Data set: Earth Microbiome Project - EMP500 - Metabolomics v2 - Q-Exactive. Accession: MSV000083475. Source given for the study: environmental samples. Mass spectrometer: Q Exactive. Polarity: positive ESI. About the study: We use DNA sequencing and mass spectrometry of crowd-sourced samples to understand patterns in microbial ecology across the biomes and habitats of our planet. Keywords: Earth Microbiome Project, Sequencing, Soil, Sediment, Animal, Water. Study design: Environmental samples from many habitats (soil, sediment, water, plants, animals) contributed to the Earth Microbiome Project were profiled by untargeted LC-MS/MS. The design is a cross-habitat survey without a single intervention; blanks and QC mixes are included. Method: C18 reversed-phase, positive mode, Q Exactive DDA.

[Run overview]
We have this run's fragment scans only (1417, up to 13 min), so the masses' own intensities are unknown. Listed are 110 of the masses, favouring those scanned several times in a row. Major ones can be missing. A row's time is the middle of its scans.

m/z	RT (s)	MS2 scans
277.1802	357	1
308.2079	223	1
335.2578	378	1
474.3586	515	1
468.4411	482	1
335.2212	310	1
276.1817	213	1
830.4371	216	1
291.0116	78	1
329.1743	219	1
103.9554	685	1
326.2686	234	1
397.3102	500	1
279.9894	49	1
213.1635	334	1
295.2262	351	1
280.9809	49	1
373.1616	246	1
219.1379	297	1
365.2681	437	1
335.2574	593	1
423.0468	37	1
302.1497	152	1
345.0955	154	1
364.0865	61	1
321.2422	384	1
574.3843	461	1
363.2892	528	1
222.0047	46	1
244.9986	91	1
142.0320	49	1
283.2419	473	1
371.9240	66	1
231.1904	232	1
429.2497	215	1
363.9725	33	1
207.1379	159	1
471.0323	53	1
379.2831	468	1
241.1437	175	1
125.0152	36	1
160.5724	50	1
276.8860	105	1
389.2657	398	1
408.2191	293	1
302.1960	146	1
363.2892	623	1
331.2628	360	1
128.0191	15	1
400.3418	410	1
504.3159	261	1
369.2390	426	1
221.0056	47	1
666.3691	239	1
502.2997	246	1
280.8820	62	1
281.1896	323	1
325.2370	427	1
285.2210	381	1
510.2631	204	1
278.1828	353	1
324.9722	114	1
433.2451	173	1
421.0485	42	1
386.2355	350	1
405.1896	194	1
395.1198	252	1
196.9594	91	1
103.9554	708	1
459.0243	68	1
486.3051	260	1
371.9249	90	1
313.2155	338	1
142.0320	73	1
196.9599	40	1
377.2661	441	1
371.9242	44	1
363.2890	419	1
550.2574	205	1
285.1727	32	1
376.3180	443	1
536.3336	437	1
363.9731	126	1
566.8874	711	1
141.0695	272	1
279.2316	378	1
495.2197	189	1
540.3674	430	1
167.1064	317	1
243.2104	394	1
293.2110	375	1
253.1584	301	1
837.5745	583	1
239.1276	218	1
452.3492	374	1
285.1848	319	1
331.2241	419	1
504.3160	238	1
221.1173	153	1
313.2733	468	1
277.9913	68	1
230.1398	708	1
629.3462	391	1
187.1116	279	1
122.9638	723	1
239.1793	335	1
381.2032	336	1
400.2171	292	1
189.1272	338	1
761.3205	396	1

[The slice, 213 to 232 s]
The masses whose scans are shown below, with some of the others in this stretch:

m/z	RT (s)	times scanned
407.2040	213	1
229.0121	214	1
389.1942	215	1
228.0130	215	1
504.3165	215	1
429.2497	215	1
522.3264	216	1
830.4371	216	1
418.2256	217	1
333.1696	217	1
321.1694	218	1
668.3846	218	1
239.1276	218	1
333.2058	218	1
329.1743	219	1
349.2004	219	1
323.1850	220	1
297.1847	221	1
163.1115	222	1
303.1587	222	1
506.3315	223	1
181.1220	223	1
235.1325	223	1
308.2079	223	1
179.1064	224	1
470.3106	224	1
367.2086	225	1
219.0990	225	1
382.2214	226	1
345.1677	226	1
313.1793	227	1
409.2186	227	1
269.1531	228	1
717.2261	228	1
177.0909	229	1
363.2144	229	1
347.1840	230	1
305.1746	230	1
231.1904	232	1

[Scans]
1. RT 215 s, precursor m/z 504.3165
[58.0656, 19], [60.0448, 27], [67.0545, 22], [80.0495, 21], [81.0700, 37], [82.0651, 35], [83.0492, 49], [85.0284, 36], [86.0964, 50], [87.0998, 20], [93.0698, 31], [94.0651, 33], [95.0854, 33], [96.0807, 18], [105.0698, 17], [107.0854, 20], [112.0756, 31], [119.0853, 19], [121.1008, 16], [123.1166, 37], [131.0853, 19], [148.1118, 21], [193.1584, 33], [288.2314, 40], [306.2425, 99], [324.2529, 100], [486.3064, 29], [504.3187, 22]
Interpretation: Likely formula C25H45NO9 ([M+H]+, ion C25H46NO9+). (p = 0.89).
Peak assignments:
- 58.0656 C3H8N+
- 60.0448 C2H6NO+
- 67.0545 C5H7+
- 80.0495 C5H6N+
- 81.0700 C6H9+
- 82.0651 C5H8N+
- 83.0492 C5H7O+
- 85.0284 C4H5O2+
- 86.0964 C5H12N+
- 93.0698 C7H9+
- 94.0651 C6H8N+
- 95.0854 C7H11+
- 96.0807 C6H10N+
- 105.0698 C8H9+
- 107.0854 C8H11+
- 112.0756 C6H10NO+
- 119.0853 C9H11+
- 121.1008 C9H13+
- 123.1166 C9H15+
- 131.0853 C10H11+
- 148.1118 C10H14N+
- 193.1584 C13H21O+
- 306.2425 C19H32NO2+
- 324.2529 C19H34NO3+
- 486.3064 C25H44NO8+ (loss of H2O)
- 504.3187 C25H46NO9+ precursor

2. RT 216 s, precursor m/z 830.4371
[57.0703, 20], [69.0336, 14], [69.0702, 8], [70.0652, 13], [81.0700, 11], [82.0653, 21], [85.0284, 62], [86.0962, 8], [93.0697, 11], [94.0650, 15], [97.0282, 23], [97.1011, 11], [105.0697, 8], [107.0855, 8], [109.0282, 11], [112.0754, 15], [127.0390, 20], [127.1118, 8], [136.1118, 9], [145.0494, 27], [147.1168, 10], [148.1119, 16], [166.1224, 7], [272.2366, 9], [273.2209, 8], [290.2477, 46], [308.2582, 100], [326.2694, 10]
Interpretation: By mass alone: 166.1224 C10H16NO+, 148.1119 C10H14N+, 147.1168 C11H15+, 145.0494 C6H9O4+, 136.1118 C9H14N+, 127.1118 C8H15O+, 127.0390 C6H7O3+, 112.0754 C6H10NO+, 109.0282 C6H5O2+, 107.0855 C8H11+, 105.0697 C8H9+, 97.1011 C7H13+, 97.0282 C5H5O2+, 94.0650 C6H8N+, 93.0697 C7H9+, 86.0962 C5H12N+, 85.0284 C4H5O2+, 82.0653 C5H8N+, 81.0700 C6H9+, 70.0652 C4H8N+, 69.0702 C5H9+, 69.0336 C4H5O+, 57.0703 C4H9+.

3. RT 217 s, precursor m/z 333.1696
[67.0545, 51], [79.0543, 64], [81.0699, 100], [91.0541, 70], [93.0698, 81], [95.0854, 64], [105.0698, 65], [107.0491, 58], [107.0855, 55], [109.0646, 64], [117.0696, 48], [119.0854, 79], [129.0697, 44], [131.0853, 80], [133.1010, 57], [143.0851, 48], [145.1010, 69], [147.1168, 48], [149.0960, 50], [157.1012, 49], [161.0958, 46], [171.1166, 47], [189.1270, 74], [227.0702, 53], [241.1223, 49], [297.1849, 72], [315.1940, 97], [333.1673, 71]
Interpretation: The ion is C19H25O5+. Another ion of the same compound would help confirm this. (p = 0.97).
Peak assignments:
- 67.0545 C5H7+
- 79.0543 C6H7+
- 81.0699 C6H9+
- 91.0541 C7H7+
- 93.0698 C7H9+
- 95.0854 C7H11+
- 105.0698 C8H9+
- 107.0491 C7H7O+
- 107.0855 C8H11+
- 109.0646 C7H9O+
- 117.0696 C9H9+
- 119.0854 C9H11+
- 129.0697 C10H9+
- 131.0853 C10H11+
- 133.1010 C10H13+
- 143.0851 C11H11+
- 145.1010 C11H13+
- 147.1168 C11H15+
- 149.0960 C10H13O+
- 157.1012 C12H13+
- 161.0958 C11H13O+
- 171.1166 C13H15+
- 189.1270 C13H17O+
- 241.1223 C16H17O2+ (loss of C3H8O3)
- 333.1673 C19H25O5+ precursor

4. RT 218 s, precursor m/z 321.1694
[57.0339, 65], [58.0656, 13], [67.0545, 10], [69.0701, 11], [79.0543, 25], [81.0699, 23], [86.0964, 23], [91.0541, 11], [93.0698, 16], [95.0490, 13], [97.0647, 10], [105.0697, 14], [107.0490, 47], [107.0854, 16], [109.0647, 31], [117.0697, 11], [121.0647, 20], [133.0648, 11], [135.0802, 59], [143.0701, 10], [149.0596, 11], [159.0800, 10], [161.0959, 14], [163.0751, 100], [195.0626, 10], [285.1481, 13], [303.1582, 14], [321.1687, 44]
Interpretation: Ion C18H25O5+; neutral C18H24O5, RDBE 7; structure open.
Peak assignments:
- 57.0339 C3H5O+
- 67.0545 C5H7+
- 69.0701 C5H9+
- 79.0543 C6H7+
- 81.0699 C6H9+
- 91.0541 C7H7+
- 93.0698 C7H9+
- 95.0490 C6H7O+
- 97.0647 C6H9O+
- 105.0697 C8H9+
- 107.0490 C7H7O+
- 107.0854 C8H11+
- 109.0647 C7H9O+
- 117.0697 C9H9+
- 121.0647 C8H9O+
- 133.0648 C9H9O+
- 135.0802 C9H11O+
- 143.0701 C7H11O3+
- 149.0596 C9H9O2+
- 159.0800 C11H11O+
- 161.0959 C11H13O+
- 163.0751 C10H11O2+
- 285.1481 C18H21O3+ (loss of 2 H2O)
- 303.1582 C18H23O4+ (loss of H2O)
- 321.1687 C18H25O5+ precursor

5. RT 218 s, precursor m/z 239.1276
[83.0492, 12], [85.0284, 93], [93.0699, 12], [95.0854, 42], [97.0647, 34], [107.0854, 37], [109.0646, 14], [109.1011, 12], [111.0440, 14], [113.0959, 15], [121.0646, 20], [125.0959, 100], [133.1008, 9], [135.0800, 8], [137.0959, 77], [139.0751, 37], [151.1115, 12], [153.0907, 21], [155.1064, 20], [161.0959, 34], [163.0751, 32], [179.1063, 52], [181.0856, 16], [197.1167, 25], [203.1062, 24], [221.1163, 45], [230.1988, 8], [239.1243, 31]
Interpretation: Likely formula C13H18O4 ([M+H]+, ion C13H19O4+). (p = 0.96).
Peak assignments:
- 83.0492 C5H7O+
- 85.0284 C4H5O2+
- 93.0699 C7H9+
- 95.0854 C7H11+
- 97.0647 C6H9O+
- 107.0854 C8H11+
- 109.0646 C7H9O+
- 109.1011 C8H13+
- 111.0440 C6H7O2+
- 113.0959 C7H13O+
- 121.0646 C8H9O+
- 125.0959 C8H13O+
- 133.1008 C10H13+
- 135.0800 C9H11O+
- 137.0959 C9H13O+
- 139.0751 C8H11O2+
- 151.1115 C10H15O+ (loss of C3H4O3)
- 153.0907 C9H13O2+ (loss of C4H6O2)
- 155.1064 C9H15O2+ (loss of C4H4O2)
- 161.0959 C11H13O+ (loss of C2H6O3)
- 163.0751 C10H11O2+ (loss of C3H8O2)
- 179.1063 C11H15O2+ (loss of C2H4O2)
- 181.0856 C10H13O3+ (loss of C3H6O)
- 197.1167 C11H17O3+ (loss of C2H2O)
- 203.1062 C13H15O2+ (loss of 2 H2O)
- 221.1163 C13H17O3+ (loss of H2O)

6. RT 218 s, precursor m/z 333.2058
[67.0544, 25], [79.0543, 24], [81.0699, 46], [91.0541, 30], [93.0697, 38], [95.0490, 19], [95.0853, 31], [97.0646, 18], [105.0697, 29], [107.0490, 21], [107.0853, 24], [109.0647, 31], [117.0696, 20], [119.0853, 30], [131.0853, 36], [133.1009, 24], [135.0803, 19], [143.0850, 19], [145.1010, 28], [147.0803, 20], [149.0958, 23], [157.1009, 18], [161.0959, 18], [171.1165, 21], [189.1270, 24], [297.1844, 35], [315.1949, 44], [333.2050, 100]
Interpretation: The ion is C20H29O4+. (p = 1.00).
Peak assignments:
- 67.0544 C5H7+
- 79.0543 C6H7+
- 81.0699 C6H9+
- 91.0541 C7H7+
- 93.0697 C7H9+
- 95.0490 C6H7O+
- 95.0853 C7H11+
- 97.0646 C6H9O+
- 105.0697 C8H9+
- 107.0490 C7H7O+
- 107.0853 C8H11+
- 109.0647 C7H9O+
- 117.0696 C9H9+
- 119.0853 C9H11+
- 131.0853 C10H11+
- 133.1009 C10H13+
- 135.0803 C9H11O+
- 143.0850 C11H11+
- 145.1010 C11H13+
- 147.0803 C10H11O+
- 149.0958 C10H13O+
- 157.1009 C12H13+
- 161.0959 C11H13O+
- 171.1165 C13H15+
- 189.1270 C13H17O+
- 297.1844 C20H25O2+ (loss of 2 H2O)
- 315.1949 C20H27O3+ (loss of H2O)
- 333.2050 C20H29O4+ precursor

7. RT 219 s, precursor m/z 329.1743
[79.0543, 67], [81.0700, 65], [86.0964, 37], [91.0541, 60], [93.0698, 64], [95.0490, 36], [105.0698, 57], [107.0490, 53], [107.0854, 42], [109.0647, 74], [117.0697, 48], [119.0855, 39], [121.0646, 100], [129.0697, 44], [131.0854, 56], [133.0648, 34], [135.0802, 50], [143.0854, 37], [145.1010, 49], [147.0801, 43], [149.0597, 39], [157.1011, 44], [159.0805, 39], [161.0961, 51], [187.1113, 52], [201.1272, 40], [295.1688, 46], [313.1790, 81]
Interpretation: By mass alone: 157.1011 C12H13+, 145.1010 C11H13+, 143.0854 C11H11+, 135.0802 C9H11O+, 131.0854 C10H11+, 129.0697 C10H9+, 121.0646 C8H9O+, 119.0855 C9H11+, 117.0697 C9H9+, 109.0647 C7H9O+, 107.0854 C8H11+, 107.0490 C7H7O+, 105.0698 C8H9+, 95.0490 C6H7O+, 93.0698 C7H9+, 91.0541 C7H7+, 86.0964 C5H12N+, 81.0700 C6H9+, 79.0543 C6H7+. Often a marker: 91.0541 (benzyl or tropylium), 86.0964 (leucine or isoleucine immonium); isomers are possible.

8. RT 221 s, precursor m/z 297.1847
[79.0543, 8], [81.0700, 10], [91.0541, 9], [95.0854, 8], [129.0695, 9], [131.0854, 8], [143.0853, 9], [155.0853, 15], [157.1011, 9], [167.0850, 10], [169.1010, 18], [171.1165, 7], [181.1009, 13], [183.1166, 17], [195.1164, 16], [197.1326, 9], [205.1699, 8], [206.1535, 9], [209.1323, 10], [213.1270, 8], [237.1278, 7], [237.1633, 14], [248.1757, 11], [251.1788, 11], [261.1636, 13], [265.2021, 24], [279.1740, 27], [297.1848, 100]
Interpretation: The ion is C20H25O2+. (p = 1.00).
Peak assignments:
- 79.0543 C6H7+
- 81.0700 C6H9+
- 91.0541 C7H7+
- 95.0854 C7H11+
- 129.0695 C10H9+
- 131.0854 C10H11+
- 143.0853 C11H11+
- 155.0853 C12H11+
- 157.1011 C12H13+
- 167.0850 C13H11+
- 169.1010 C13H13+
- 171.1165 C13H15+
- 181.1009 C14H13+
- 183.1166 C14H15+
- 195.1164 C15H15+
- 197.1326 C15H17+
- 209.1323 C16H17+ (loss of C4H8O2)
- 213.1270 C15H17O+ (loss of C5H8O)
- 237.1278 C17H17O+ (loss of C3H8O)
- 237.1633 C18H21+ (loss of C2H4O2)
- 251.1788 C19H23+ (loss of CH2O2)
- 261.1636 C20H21+ (loss of 2 H2O)
- 279.1740 C20H23O+ (loss of H2O)
- 297.1848 C20H25O2+ precursor

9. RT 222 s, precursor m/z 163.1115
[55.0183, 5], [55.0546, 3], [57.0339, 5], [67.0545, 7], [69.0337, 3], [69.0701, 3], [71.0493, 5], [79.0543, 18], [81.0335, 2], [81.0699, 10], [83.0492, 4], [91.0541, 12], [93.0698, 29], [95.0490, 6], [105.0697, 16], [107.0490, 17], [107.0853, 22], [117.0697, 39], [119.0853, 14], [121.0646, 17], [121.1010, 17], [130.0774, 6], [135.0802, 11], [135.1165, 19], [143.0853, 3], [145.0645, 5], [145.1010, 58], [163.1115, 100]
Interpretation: The ion is C11H15O+. (p = 1.00).
Peak assignments:
- 55.0183 C3H3O+
- 55.0546 C4H7+
- 57.0339 C3H5O+
- 67.0545 C5H7+ (loss of C6H8O)
- 69.0337 C4H5O+ (loss of C7H10)
- 69.0701 C5H9+ (loss of C6H6O)
- 71.0493 C4H7O+ (loss of C7H8)
- 79.0543 C6H7+ (loss of C5H8O)
- 81.0699 C6H9+ (loss of C5H6O)
- 83.0492 C5H7O+ (loss of C6H8)
- 91.0541 C7H7+ (loss of C4H8O)
- 93.0698 C7H9+ (loss of C4H6O)
- 95.0490 C6H7O+ (loss of C5H8)
- 105.0697 C8H9+ (loss of C3H6O)
- 107.0490 C7H7O+ (loss of C4H8)
- 107.0853 C8H11+ (loss of C3H4O)
- 117.0697 C9H9+ (loss of C2H6O)
- 119.0853 C9H11+ (loss of C2H4O)
- 121.0646 C8H9O+ (loss of C3H6)
- 121.1010 C9H13+ (loss of C2H2O)
- 130.0774 C10H10+•
- 135.0802 C9H11O+ (loss of C2H4)
- 135.1165 C10H15+ (loss of CO)
- 145.1010 C11H13+ (loss of H2O)
- 163.1115 C11H15O+ precursor

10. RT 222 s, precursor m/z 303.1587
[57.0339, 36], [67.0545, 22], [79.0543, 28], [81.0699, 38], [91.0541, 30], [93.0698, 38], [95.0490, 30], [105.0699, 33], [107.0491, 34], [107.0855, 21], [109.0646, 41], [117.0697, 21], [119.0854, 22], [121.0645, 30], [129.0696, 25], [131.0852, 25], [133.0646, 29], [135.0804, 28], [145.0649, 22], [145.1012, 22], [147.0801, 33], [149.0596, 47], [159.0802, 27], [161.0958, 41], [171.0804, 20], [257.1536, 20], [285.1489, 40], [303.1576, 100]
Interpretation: The ion is C18H23O4+. (p = 1.00).
Peak assignments:
- 57.0339 C3H5O+
- 67.0545 C5H7+
- 79.0543 C6H7+
- 81.0699 C6H9+
- 91.0541 C7H7+
- 93.0698 C7H9+
- 95.0490 C6H7O+
- 105.0699 C8H9+
- 107.0491 C7H7O+
- 107.0855 C8H11+
- 109.0646 C7H9O+
- 117.0697 C9H9+
- 119.0854 C9H11+
- 121.0645 C8H9O+
- 129.0696 C10H9+
- 131.0852 C10H11+
- 133.0646 C9H9O+
- 135.0804 C9H11O+
- 145.0649 C10H9O+
- 145.1012 C11H13+
- 147.0801 C10H11O+
- 149.0596 C9H9O2+
- 159.0802 C11H11O+
- 161.0958 C11H13O+
- 171.0804 C12H11O+
- 257.1536 C17H21O2+ (loss of CH2O2)
- 285.1489 C18H21O3+ (loss of H2O)
- 303.1576 C18H23O4+ precursor

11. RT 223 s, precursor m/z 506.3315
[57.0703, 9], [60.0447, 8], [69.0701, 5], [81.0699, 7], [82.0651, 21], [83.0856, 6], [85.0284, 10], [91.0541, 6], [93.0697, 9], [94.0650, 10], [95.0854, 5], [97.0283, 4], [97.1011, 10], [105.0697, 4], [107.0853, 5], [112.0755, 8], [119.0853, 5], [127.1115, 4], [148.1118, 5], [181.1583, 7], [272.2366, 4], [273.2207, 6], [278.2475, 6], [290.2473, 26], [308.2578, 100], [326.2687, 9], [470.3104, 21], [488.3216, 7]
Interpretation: Likely formula C25H47NO9 ([M+H]+, ion C25H48NO9+). (p = 0.90).
Peak assignments:
- 57.0703 C4H9+
- 60.0447 C2H6NO+
- 69.0701 C5H9+
- 81.0699 C6H9+
- 82.0651 C5H8N+
- 83.0856 C6H11+
- 85.0284 C4H5O2+
- 91.0541 C7H7+
- 93.0697 C7H9+
- 94.0650 C6H8N+
- 95.0854 C7H11+
- 97.0283 C5H5O2+
- 97.1011 C7H13+
- 105.0697 C8H9+
- 107.0853 C8H11+
- 112.0755 C6H10NO+
- 119.0853 C9H11+
- 127.1115 C8H15O+
- 148.1118 C10H14N+
- 181.1583 C12H21O+
- 272.2366 C19H30N+
- 273.2207 C19H29O+
- 278.2475 C18H32NO+
- 308.2578 C19H34NO2+
- 326.2687 C19H36NO3+
- 470.3104 C25H44NO7+ (loss of 2 H2O)
- 488.3216 C25H46NO8+ (loss of H2O)

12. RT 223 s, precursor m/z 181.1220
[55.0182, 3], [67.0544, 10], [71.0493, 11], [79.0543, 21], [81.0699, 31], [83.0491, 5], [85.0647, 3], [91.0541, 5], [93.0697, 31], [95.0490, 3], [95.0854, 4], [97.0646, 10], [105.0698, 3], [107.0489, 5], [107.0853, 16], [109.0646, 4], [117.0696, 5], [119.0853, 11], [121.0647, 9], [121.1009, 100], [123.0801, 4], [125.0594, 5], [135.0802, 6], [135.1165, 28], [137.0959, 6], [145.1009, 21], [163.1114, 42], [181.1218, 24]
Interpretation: The ion is C11H17O2+. (p = 1.00).
Peak assignments:
- 67.0544 C5H7+
- 71.0493 C4H7O+
- 79.0543 C6H7+
- 81.0699 C6H9+
- 83.0491 C5H7O+ (loss of C6H10O)
- 91.0541 C7H7+ (loss of C4H10O2)
- 93.0697 C7H9+ (loss of C4H8O2)
- 95.0854 C7H11+ (loss of C4H6O2)
- 97.0646 C6H9O+ (loss of C5H8O)
- 107.0489 C7H7O+ (loss of C4H10O)
- 107.0853 C8H11+ (loss of C3H6O2)
- 109.0646 C7H9O+ (loss of C4H8O)
- 117.0696 C9H9+
- 119.0853 C9H11+ (loss of C2H6O2)
- 121.0647 C8H9O+ (loss of C3H8O)
- 121.1009 C9H13+ (loss of C2H4O2)
- 123.0801 C8H11O+ (loss of C3H6O)
- 125.0594 C7H9O2+ (loss of C4H8)
- 135.0802 C9H11O+ (loss of C2H6O)
- 135.1165 C10H15+ (loss of CH2O2)
- 137.0959 C9H13O+ (loss of C2H4O)
- 145.1009 C11H13+ (loss of 2 H2O)
- 163.1114 C11H15O+ (loss of H2O)
- 181.1218 C11H17O2+ precursor

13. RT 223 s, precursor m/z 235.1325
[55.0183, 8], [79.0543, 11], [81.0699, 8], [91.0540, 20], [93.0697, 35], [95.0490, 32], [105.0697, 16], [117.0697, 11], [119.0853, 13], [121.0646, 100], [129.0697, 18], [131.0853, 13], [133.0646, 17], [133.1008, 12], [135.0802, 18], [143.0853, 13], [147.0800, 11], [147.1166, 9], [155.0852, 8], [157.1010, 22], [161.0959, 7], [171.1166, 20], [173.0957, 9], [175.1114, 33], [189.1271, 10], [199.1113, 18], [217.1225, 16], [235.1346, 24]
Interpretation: The ion is C14H19O3+. (p = 0.99).
Peak assignments:
- 55.0183 C3H3O+
- 79.0543 C6H7+
- 81.0699 C6H9+
- 91.0540 C7H7+
- 93.0697 C7H9+
- 95.0490 C6H7O+
- 105.0697 C8H9+
- 117.0697 C9H9+
- 119.0853 C9H11+
- 121.0646 C8H9O+
- 129.0697 C10H9+
- 131.0853 C10H11+
- 133.0646 C9H9O+
- 133.1008 C10H13+
- 135.0802 C9H11O+
- 143.0853 C11H11+ (loss of C3H8O3)
- 147.0800 C10H11O+ (loss of C4H8O2)
- 147.1166 C11H15+ (loss of C3H4O3)
- 155.0852 C12H11+
- 157.1010 C12H13+ (loss of C2H6O3)
- 161.0959 C11H13O+ (loss of C3H6O2)
- 171.1166 C13H15+ (loss of CH2O2 + H2O)
- 173.0957 C12H13O+ (loss of C2H6O2)
- 175.1114 C12H15O+ (loss of C2H4O2)
- 189.1271 C13H17O+ (loss of CH2O2)
- 199.1113 C14H15O+ (loss of 2 H2O)
- 217.1225 C14H17O2+ (loss of H2O)
- 235.1346 C14H19O3+ precursor

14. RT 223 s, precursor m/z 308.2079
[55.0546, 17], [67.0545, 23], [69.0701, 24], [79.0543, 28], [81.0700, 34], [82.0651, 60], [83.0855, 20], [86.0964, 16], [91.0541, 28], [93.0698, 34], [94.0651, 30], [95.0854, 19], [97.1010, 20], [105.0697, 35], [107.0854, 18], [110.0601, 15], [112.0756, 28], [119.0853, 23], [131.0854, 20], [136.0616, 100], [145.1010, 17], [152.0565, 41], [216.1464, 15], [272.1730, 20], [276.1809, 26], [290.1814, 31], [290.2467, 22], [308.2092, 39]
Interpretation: Precursor loses CH4O to 276.1809. By mass alone: 145.1010 C11H13+, 136.0616 C5H6N5+, 131.0854 C10H11+, 119.0853 C9H11+, 107.0854 C8H11+, 105.0697 C8H9+, 97.1010 C7H13+, 95.0854 C7H11+, 94.0651 C6H8N+, 93.0698 C7H9+, 91.0541 C7H7+, 86.0964 C5H12N+, 83.0855 C6H11+, 82.0651 C5H8N+, 81.0700 C6H9+, 79.0543 C6H7+, 69.0701 C5H9+, 67.0545 C5H7+, 55.0546 C4H7+. Often a marker: 136.0616 (protonated adenine), 91.0541 (benzyl or tropylium), 86.0964 (leucine or isoleucine immonium); isomers are possible.

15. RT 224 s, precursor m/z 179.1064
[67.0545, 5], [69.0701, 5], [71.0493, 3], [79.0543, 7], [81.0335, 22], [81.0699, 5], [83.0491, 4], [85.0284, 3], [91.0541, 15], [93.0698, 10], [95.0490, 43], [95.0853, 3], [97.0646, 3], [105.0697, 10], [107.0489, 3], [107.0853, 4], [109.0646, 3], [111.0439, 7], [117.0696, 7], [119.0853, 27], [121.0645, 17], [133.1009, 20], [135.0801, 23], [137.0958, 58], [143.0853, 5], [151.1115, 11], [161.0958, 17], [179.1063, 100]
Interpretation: The ion is C11H15O2+. (p = 1.00).
Peak assignments:
- 67.0545 C5H7+
- 69.0701 C5H9+
- 71.0493 C4H7O+
- 79.0543 C6H7+
- 81.0335 C5H5O+ (loss of C6H10O)
- 81.0699 C6H9+ (loss of C5H6O2)
- 83.0491 C5H7O+ (loss of C6H8O)
- 85.0284 C4H5O2+ (loss of C7H10)
- 91.0541 C7H7+ (loss of C4H8O2)
- 93.0698 C7H9+ (loss of C4H6O2)
- 95.0490 C6H7O+ (loss of C5H8O)
- 95.0853 C7H11+ (loss of C4H4O2)
- 97.0646 C6H9O+ (loss of C5H6O)
- 105.0697 C8H9+ (loss of C3H6O2)
- 107.0489 C7H7O+ (loss of C4H8O)
- 107.0853 C8H11+ (loss of C3H4O2)
- 109.0646 C7H9O+ (loss of C4H6O)
- 111.0439 C6H7O2+ (loss of C5H8)
- 117.0696 C9H9+ (loss of C2H6O2)
- 119.0853 C9H11+ (loss of C2H4O2)
- 121.0645 C8H9O+ (loss of C3H6O)
- 133.1009 C10H13+ (loss of CH2O2)
- 135.0801 C9H11O+ (loss of C2H4O)
- 137.0958 C9H13O+ (loss of C2H2O)
- 143.0853 C11H11+ (loss of 2 H2O)
- 151.1115 C10H15O+ (loss of CO)
- 161.0958 C11H13O+ (loss of H2O)
- 179.1063 C11H15O2+ precursor

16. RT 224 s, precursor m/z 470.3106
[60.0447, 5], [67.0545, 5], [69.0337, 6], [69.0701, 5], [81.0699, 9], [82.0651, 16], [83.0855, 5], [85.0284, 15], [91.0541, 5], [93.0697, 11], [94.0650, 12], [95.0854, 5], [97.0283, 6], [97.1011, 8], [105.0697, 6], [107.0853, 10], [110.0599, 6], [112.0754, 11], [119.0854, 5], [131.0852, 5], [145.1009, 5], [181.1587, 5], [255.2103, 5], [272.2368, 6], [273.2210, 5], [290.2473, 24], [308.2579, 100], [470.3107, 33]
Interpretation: Appears at about the same time as scan 11, and the two masses fit one molecule, C25H47NO9, as [M+H]+ there and [M+H-2H2O]+ here. The ion is then C25H44NO7+.
Peak assignments:
- 60.0447 C2H6NO+
- 67.0545 C5H7+
- 69.0337 C4H5O+
- 69.0701 C5H9+
- 81.0699 C6H9+
- 82.0651 C5H8N+
- 83.0855 C6H11+
- 85.0284 C4H5O2+
- 91.0541 C7H7+
- 93.0697 C7H9+
- 94.0650 C6H8N+
- 95.0854 C7H11+
- 97.0283 C5H5O2+
- 97.1011 C7H13+
- 105.0697 C8H9+
- 107.0853 C8H11+
- 110.0599 C6H8NO+
- 112.0754 C6H10NO+
- 119.0854 C9H11+
- 131.0852 C10H11+
- 145.1009 C11H13+
- 181.1587 C12H21O+
- 255.2103 C19H27+
- 272.2368 C19H30N+
- 273.2210 C19H29O+
- 290.2473 C19H32NO+
- 308.2579 C19H34NO2+
- 470.3107 C25H44NO7+ precursor

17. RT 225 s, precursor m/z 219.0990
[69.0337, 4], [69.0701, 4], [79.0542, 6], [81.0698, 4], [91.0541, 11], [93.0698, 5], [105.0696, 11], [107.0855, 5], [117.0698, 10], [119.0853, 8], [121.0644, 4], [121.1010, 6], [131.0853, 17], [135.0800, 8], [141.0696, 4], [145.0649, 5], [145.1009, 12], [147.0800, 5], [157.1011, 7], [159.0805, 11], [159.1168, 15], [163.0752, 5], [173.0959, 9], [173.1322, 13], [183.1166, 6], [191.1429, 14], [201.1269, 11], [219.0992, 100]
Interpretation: The ion is C11H16NaO3+. Another ion of the same compound would help confirm this. (p = 0.91).
Peak assignments:
- 69.0337 C4H5O+
- 69.0701 C5H9+
- 79.0542 C6H7+
- 81.0698 C6H9+
- 91.0541 C7H7+
- 93.0698 C7H9+
- 105.0696 C8H9+
- 107.0855 C8H11+
- 117.0698 C9H9+
- 119.0853 C9H11+
- 121.0644 C8H9O+ (loss of C3H7NaO2)
- 121.1010 C9H13+ (loss of C2H3NaO3)
- 131.0853 C10H11+
- 135.0800 C9H11O+ (loss of C2H5NaO2)
- 141.0696 C11H9+
- 145.0649 C10H9O+
- 145.1009 C11H13+
- 147.0800 C10H11O+
- 159.0805 C11H11O+
- 163.0752 C10H11O2+
- 219.0992 C11H16NaO3+ precursor

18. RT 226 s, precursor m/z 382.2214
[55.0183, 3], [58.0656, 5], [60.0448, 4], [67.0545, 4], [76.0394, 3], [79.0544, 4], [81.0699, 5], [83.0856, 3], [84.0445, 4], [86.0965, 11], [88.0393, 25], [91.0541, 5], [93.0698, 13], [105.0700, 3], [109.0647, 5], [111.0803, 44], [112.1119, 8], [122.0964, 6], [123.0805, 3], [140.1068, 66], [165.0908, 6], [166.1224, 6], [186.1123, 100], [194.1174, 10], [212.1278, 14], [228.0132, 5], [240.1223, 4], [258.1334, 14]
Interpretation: The ion is C20H32NO6+. (p = 0.95).
Peak assignments:
- 58.0656 C3H8N+
- 81.0699 C6H9+
- 86.0965 C5H12N+
- 88.0393 C3H6NO2+
- 91.0541 C7H7+
- 93.0698 C7H9+
- 109.0647 C7H9O+
- 111.0803 C7H11O+
- 112.1119 C7H14N+
- 122.0964 C8H12N+
- 140.1068 C8H14NO+
- 165.0908 C10H13O2+
- 166.1224 C10H16NO+
- 186.1123 C9H16NO3+
- 194.1174 C11H16NO2+
- 212.1278 C11H18NO3+
- 258.1334 C12H20NO5+

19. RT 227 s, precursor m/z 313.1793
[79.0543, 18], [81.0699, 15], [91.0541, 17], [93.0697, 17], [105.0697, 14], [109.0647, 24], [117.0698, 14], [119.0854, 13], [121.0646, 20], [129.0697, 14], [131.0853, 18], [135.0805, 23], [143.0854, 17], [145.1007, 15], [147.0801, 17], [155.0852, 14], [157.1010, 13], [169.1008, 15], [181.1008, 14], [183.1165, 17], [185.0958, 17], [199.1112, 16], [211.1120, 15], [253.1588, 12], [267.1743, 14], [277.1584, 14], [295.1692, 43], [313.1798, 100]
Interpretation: The ion is C20H25O3+. (p = 1.00).
Peak assignments:
- 79.0543 C6H7+
- 81.0699 C6H9+
- 91.0541 C7H7+
- 93.0697 C7H9+
- 105.0697 C8H9+
- 109.0647 C7H9O+
- 117.0698 C9H9+
- 119.0854 C9H11+
- 121.0646 C8H9O+
- 129.0697 C10H9+
- 131.0853 C10H11+
- 135.0805 C9H11O+
- 143.0854 C11H11+
- 145.1007 C11H13+
- 147.0801 C10H11O+
- 155.0852 C12H11+
- 157.1010 C12H13+
- 169.1008 C13H13+
- 181.1008 C14H13+
- 183.1165 C14H15+
- 185.0958 C13H13O+
- 199.1112 C14H15O+
- 211.1120 C15H15O+
- 253.1588 C18H21O+ (loss of C2H4O2)
- 267.1743 C19H23O+ (loss of CH2O2)
- 277.1584 C20H21O+ (loss of 2 H2O)
- 295.1692 C20H23O2+ (loss of H2O)
- 313.1798 C20H25O3+ precursor

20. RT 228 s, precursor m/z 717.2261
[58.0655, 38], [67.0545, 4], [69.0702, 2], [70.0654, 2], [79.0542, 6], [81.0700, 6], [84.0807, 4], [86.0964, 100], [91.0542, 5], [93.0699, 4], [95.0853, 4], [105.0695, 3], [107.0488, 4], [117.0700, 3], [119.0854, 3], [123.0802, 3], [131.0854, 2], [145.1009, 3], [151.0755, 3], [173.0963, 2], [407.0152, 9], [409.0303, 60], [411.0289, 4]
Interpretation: By mass alone: 86.0964 C5H12N+, 81.0700 C6H9+, 79.0542 C6H7+, 58.0655 C3H8N+. Often a marker: 86.0964 (leucine or isoleucine immonium); isomers are possible.

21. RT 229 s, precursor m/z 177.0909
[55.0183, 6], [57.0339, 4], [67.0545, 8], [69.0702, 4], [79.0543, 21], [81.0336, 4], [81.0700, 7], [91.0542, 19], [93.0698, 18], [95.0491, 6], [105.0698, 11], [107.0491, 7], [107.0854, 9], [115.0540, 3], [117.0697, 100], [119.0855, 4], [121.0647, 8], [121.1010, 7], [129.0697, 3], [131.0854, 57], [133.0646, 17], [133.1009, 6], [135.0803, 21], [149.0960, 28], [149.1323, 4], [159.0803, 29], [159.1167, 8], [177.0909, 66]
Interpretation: The ion is C11H13O2+. (p = 1.00).
Peak assignments:
- 55.0183 C3H3O+
- 67.0545 C5H7+
- 79.0543 C6H7+ (loss of C5H6O2)
- 81.0336 C5H5O+ (loss of C6H8O)
- 81.0700 C6H9+ (loss of C5H4O2)
- 91.0542 C7H7+ (loss of C4H6O2)
- 93.0698 C7H9+ (loss of C4H4O2)
- 95.0491 C6H7O+ (loss of C5H6O)
- 105.0698 C8H9+ (loss of C3H4O2)
- 107.0491 C7H7O+ (loss of C4H6O)
- 107.0854 C8H11+ (loss of C3H2O2)
- 117.0697 C9H9+ (loss of C2H4O2)
- 121.0647 C8H9O+ (loss of C3H4O)
- 121.1010 C9H13+ (loss of C2O2)
- 131.0854 C10H11+ (loss of CH2O2)
- 133.0646 C9H9O+ (loss of C2H4O)
- 133.1009 C10H13+ (loss of CO2)
- 135.0803 C9H11O+ (loss of C2H2O)
- 149.0960 C10H13O+ (loss of CO)
- 159.0803 C11H11O+ (loss of H2O)
- 177.0909 C11H13O2+ precursor

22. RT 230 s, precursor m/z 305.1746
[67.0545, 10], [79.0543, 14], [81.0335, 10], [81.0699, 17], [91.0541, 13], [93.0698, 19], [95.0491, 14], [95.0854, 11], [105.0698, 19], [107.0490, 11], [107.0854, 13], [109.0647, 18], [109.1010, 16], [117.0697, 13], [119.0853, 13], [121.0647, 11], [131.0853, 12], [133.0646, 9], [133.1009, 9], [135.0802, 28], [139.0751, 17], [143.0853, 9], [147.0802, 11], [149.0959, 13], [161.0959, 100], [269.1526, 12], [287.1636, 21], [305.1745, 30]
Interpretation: The ion is C18H25O4+. (p = 1.00).
Peak assignments:
- 67.0545 C5H7+
- 79.0543 C6H7+
- 81.0335 C5H5O+
- 81.0699 C6H9+
- 91.0541 C7H7+
- 93.0698 C7H9+
- 95.0491 C6H7O+
- 95.0854 C7H11+
- 105.0698 C8H9+
- 107.0490 C7H7O+
- 107.0854 C8H11+
- 109.0647 C7H9O+
- 109.1010 C8H13+
- 117.0697 C9H9+
- 119.0853 C9H11+
- 121.0647 C8H9O+
- 131.0853 C10H11+
- 133.0646 C9H9O+
- 133.1009 C10H13+
- 135.0802 C9H11O+
- 139.0751 C8H11O2+
- 143.0853 C11H11+
- 147.0802 C10H11O+
- 149.0959 C10H13O+
- 161.0959 C11H13O+
- 269.1526 C18H21O2+ (loss of 2 H2O)
- 287.1636 C18H23O3+ (loss of H2O)
- 305.1745 C18H25O4+ precursor

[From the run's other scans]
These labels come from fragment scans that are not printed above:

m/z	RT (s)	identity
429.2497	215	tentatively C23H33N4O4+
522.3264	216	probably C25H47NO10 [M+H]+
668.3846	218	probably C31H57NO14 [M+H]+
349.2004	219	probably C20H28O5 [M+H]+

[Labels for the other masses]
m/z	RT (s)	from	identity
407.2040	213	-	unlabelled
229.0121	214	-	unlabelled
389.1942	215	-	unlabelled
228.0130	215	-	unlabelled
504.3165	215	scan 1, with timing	probably [M+H-H2O]+ of the molecule that gives 522.3264 (C25H47NO10)
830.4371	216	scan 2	unlabelled
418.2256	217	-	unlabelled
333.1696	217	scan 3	probably C19H25O5+
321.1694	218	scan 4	C18H25O5+
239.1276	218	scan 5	probably C13H18O4 [M+H]+
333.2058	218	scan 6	C20H29O4+
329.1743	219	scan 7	unlabelled
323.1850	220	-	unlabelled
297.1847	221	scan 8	C20H25O2+
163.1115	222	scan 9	C11H15O+
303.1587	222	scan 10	C18H23O4+
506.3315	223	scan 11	probably C25H47NO9 [M+H]+
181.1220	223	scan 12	C11H17O2+
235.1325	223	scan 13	C14H19O3+
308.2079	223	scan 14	unlabelled
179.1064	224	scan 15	C11H15O2+
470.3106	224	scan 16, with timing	probably [M+H-2H2O]+ of the molecule that gives 506.3315 (C25H47NO9)
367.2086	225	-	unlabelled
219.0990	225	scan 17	probably C11H16NaO3+
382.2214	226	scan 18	C20H32NO6+
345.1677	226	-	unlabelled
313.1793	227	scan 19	C20H25O3+
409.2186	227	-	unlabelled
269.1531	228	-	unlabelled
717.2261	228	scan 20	unlabelled
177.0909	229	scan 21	C11H13O2+
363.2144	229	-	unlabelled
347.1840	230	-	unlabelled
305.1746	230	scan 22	C18H25O4+
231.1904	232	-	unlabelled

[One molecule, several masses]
- At 216 s, 2 masses probably come from one molecule, C25H47NO10: 522.3264 [M+H]+ and 504.3165 [M+H-H2O]+.
- At 223 s, 2 masses probably come from one molecule, C25H47NO9: 506.3315 [M+H]+ and 470.3106 [M+H-2H2O]+.